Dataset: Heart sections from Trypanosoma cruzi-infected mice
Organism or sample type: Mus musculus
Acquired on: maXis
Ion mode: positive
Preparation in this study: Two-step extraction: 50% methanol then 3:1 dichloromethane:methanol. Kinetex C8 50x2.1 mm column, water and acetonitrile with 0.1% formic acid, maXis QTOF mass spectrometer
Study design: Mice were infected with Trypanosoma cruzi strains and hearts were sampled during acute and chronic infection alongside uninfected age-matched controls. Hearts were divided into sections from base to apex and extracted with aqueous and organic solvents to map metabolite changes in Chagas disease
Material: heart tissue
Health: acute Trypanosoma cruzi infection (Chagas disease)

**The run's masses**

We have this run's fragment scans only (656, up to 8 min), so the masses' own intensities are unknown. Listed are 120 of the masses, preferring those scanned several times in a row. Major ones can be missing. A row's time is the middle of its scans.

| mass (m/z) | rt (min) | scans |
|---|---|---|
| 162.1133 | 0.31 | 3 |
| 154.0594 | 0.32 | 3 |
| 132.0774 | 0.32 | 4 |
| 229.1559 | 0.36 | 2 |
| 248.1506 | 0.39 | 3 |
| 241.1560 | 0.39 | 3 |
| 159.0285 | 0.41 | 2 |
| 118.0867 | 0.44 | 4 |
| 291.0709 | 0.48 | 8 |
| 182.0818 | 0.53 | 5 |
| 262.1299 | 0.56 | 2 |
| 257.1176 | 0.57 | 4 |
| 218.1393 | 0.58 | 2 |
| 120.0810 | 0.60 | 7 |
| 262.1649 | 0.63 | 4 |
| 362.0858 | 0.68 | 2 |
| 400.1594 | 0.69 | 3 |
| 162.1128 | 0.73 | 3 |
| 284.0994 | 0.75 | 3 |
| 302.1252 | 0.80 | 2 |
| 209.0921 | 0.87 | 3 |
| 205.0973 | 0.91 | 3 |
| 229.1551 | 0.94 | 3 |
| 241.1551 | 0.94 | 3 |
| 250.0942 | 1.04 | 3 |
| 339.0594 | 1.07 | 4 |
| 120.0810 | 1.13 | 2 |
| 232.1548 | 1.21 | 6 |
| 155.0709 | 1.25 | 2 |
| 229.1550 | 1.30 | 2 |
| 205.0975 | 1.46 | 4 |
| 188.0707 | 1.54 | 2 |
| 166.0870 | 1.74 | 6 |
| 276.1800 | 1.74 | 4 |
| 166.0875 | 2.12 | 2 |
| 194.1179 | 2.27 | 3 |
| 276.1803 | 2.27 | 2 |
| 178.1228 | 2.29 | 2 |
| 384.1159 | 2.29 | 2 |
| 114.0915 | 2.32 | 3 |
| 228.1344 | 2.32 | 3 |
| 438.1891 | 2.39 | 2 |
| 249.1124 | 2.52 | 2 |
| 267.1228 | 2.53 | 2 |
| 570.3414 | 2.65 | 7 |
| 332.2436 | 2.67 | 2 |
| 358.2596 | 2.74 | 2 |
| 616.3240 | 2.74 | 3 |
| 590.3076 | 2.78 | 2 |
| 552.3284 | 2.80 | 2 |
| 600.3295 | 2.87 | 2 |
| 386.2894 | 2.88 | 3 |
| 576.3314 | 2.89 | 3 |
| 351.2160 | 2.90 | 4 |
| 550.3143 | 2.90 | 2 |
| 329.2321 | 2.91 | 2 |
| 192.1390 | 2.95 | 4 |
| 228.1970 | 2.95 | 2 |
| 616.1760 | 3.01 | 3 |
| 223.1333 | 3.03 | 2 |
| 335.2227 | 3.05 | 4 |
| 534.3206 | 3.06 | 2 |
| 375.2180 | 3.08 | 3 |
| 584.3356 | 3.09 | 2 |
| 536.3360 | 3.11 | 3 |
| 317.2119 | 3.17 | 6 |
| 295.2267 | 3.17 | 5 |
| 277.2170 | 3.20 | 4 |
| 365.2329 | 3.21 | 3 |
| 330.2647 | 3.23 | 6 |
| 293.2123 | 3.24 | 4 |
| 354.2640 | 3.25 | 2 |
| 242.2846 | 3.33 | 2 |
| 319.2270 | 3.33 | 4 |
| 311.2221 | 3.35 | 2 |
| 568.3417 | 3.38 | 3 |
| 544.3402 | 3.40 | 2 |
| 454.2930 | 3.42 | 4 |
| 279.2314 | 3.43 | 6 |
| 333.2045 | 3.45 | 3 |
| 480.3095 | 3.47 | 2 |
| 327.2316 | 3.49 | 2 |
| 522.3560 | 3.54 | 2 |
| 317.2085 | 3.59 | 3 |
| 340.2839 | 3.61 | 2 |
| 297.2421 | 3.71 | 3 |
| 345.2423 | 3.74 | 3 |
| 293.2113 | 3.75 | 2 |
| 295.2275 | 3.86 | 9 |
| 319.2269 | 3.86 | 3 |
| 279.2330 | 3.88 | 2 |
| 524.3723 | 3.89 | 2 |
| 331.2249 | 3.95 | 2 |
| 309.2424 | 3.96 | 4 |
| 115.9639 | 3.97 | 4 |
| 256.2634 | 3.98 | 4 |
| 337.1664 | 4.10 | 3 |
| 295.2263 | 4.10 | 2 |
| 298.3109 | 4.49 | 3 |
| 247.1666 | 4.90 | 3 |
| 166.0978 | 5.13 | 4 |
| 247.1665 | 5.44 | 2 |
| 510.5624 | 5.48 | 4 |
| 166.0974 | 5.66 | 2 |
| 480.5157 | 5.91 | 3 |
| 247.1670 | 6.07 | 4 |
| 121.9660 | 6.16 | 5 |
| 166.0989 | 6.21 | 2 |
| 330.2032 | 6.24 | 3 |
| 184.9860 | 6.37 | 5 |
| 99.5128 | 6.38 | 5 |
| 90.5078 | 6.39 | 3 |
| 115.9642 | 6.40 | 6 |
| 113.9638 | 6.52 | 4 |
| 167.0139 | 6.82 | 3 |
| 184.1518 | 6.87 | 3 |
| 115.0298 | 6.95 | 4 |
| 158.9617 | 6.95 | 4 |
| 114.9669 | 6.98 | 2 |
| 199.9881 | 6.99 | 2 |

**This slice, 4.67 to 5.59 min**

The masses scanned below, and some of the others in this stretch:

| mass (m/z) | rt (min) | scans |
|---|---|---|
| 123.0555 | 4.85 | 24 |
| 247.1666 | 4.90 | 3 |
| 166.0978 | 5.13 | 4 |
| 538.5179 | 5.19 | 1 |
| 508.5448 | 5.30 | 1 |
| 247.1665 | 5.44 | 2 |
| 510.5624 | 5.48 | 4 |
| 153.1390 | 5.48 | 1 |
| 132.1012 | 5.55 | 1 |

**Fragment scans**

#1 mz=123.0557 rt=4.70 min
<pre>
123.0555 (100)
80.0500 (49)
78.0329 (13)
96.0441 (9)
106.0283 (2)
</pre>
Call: Losses from the precursor: HCN to 96.0441, HNCO to 80.0500. Peaks explained: 106.0283 C6H4NO+, 96.0441 C5H6NO+, 80.0500 C5H6N+, 78.0329 C5H4N+. Likely Nicotinamide, NC(=O)c1cccnc1 (C6H6N2O, [M+H]+). Class: Pyridines and derivatives.
Possible structures for C6H6N2O [M+H]+ (probability): 90% Nicotinamide, NC(=O)c1cccnc1; 10% none of these

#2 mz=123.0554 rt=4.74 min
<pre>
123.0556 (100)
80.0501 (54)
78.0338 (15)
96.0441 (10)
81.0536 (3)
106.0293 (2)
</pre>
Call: Losses from the precursor: HCN to 96.0441, HNCO to 80.0501, CH3NO to 78.0338. Fragment formulas: 96.0441 C5H6NO+, 80.0501 C5H6N+, 78.0338 C5H4N+. Likely Nicotinamide, NC(=O)c1cccnc1 (C6H6N2O, [M+H]+).
Possible structures for C6H6N2O [M+H]+ (probability): 90% Nicotinamide, NC(=O)c1cccnc1; 10% none of these

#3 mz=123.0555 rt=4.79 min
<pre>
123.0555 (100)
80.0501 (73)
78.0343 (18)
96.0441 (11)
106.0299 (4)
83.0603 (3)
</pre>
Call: Losses from the precursor: HCN to 96.0441, HNCO to 80.0501, CH3NO to 78.0343. Fragments: 106.0299 C6H4NO+, 96.0441 C5H6NO+, 80.0501 C5H6N+, 78.0343 C5H4N+. Likely Nicotinamide, NC(=O)c1cccnc1 (C6H6N2O, [M+H]+).
Possible structures for C6H6N2O [M+H]+ (probability): 90% Nicotinamide, NC(=O)c1cccnc1; 10% none of these

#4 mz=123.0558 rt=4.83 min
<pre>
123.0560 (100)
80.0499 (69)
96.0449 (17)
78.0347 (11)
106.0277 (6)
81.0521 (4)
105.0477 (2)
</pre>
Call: Losses from the precursor: HCN to 96.0449, HNCO to 80.0499, CH3NO to 78.0347. Peaks explained: 96.0449 C5H6NO+, 80.0499 C5H6N+. Likely Nicotinamide, NC(=O)c1cccnc1 (C6H6N2O, [M+H]+).
Possible structures for C6H6N2O [M+H]+ (probability): 90% Nicotinamide, NC(=O)c1cccnc1; 10% none of these

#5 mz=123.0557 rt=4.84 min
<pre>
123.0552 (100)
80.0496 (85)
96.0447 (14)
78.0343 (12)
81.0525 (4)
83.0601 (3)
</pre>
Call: Losses from the precursor: HCN to 96.0447, HNCO to 80.0496, CH3NO to 78.0343. Peaks explained: 96.0447 C5H6NO+, 80.0496 C5H6N+, 78.0343 C5H4N+. Likely Nicotinamide, NC(=O)c1cccnc1 (C6H6N2O, [M+H]+).
Possible structures for C6H6N2O [M+H]+ (probability): 90% Nicotinamide, NC(=O)c1cccnc1; 10% none of these

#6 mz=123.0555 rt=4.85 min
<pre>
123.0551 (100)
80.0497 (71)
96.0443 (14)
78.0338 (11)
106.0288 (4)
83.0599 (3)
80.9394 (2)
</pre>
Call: Losses from the precursor: HCN to 96.0443, HNCO to 80.0497, CH3NO to 78.0338. Fragments: 96.0443 C5H6NO+, 80.0497 C5H6N+. Likely Nicotinamide, NC(=O)c1cccnc1 (C6H6N2O, [M+H]+). Class: Pyridines and derivatives.
Possible structures for C6H6N2O [M+H]+ (probability): 90% Nicotinamide, NC(=O)c1cccnc1; 10% none of these

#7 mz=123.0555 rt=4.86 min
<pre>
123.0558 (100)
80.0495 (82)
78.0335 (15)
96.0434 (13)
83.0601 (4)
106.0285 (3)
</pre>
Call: Losses from the precursor: HNCO to 80.0495, CH3NO to 78.0335. Fragment formulas: 106.0285 C6H4NO+, 96.0434 C5H6NO+, 80.0495 C5H6N+, 78.0335 C5H4N+. Likely Nicotinamide, NC(=O)c1cccnc1 (C6H6N2O, [M+H]+). Class: Pyridines and derivatives.
Possible structures for C6H6N2O [M+H]+ (probability): 90% Nicotinamide, NC(=O)c1cccnc1; 10% none of these

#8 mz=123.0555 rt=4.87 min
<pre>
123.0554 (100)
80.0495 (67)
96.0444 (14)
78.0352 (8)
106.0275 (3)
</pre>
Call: Losses from the precursor: HCN to 96.0444, HNCO to 80.0495, CH3NO to 78.0352. Peaks explained: 96.0444 C5H6NO+, 80.0495 C5H6N+. Likely Nicotinamide, NC(=O)c1cccnc1 (C6H6N2O, [M+H]+).
Possible structures for C6H6N2O [M+H]+ (probability): 89% Nicotinamide, NC(=O)c1cccnc1; 11% none of these

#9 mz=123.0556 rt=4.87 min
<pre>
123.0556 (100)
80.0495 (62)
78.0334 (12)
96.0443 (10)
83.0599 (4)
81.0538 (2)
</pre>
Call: Losses from the precursor: HCN to 96.0443, HNCO to 80.0495, CH3NO to 78.0334. Peaks explained: 80.0495 C5H6N+, 78.0334 C5H4N+. Likely Nicotinamide, NC(=O)c1cccnc1 (C6H6N2O, [M+H]+).
Possible structures for C6H6N2O [M+H]+ (probability): 89% Nicotinamide, NC(=O)c1cccnc1; 11% none of these

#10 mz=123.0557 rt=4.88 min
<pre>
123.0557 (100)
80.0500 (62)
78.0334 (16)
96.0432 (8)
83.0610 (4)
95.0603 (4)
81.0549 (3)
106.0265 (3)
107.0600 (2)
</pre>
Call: Losses from the precursor: HNCO to 80.0500, CH3NO to 78.0334. Fragments: 80.0500 C5H6N+, 78.0334 C5H4N+. Likely Nicotinamide, NC(=O)c1cccnc1 (C6H6N2O, [M+H]+).
Possible structures for C6H6N2O [M+H]+ (probability): 89% Nicotinamide, NC(=O)c1cccnc1; 11% none of these

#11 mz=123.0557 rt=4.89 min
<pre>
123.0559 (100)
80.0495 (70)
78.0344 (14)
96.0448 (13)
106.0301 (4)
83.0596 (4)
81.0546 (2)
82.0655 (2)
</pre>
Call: Losses from the precursor: HCN to 96.0448, HNCO to 80.0495, CH3NO to 78.0344. Assigned product ions: 96.0448 C5H6NO+, 80.0495 C5H6N+, 78.0344 C5H4N+. Likely Nicotinamide, NC(=O)c1cccnc1 (C6H6N2O, [M+H]+).
Possible structures for C6H6N2O [M+H]+ (probability): 89% Nicotinamide, NC(=O)c1cccnc1; 11% none of these

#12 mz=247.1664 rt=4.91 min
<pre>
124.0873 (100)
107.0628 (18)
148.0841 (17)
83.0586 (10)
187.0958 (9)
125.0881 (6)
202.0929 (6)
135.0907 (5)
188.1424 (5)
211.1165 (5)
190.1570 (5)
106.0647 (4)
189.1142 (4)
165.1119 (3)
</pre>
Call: Composition C12H19N6+; not identified further. This scan alone may not settle the call.

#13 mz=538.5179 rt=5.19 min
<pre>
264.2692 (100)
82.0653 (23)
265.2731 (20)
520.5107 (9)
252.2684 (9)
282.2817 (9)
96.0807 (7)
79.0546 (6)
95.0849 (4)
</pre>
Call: Peaks explained: 520.5107 C34H66NO2+, 264.2692 C18H34N+, 252.2684 C17H34N+, 82.0653 C5H8N+. Lipid: Cer 18:1;O2/16:0 (C34H67NO3, [M+H]+).

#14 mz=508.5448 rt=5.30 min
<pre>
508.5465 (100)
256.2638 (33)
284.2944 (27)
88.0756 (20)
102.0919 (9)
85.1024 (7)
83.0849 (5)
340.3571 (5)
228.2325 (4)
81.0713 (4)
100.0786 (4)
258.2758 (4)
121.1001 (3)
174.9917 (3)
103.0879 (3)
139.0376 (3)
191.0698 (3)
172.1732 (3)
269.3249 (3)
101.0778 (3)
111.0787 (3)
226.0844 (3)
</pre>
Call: Fragment formulas: 284.2944 C18H38NO+, 256.2638 C16H34NO+, 88.0756 C4H10NO+. Ion C34H70NO+, likely [M+H]+ of C34H69NO; structure open.

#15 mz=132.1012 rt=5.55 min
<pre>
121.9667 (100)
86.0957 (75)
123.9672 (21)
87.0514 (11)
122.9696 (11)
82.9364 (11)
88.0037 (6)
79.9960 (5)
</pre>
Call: Losses from the precursor: CH2O2 to 86.0957. Composition C6H14NO2+; not identified further. This scan alone may not settle the call. Some main peaks are unassigned, so the spectrum may be mixed.

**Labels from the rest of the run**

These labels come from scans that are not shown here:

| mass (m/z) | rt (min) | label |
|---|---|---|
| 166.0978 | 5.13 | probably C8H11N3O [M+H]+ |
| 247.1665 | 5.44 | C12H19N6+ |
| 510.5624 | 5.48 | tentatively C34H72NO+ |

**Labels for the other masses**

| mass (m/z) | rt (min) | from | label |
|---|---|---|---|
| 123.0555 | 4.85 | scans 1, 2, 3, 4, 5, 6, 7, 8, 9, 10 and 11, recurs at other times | likely Nicotinamide, C6H6N2O [M+H]+ (perhaps background, or a peak's tail) |
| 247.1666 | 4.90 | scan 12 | probably C12H19N6+ |
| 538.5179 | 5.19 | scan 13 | Cer 18:1;O2/16:0, C34H67NO3 [M+H]+ |
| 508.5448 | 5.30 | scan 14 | probably C34H69NO [M+H]+ |
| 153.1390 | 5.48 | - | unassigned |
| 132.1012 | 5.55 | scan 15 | probably C6H14NO2+ (the spectrum may be mixed) |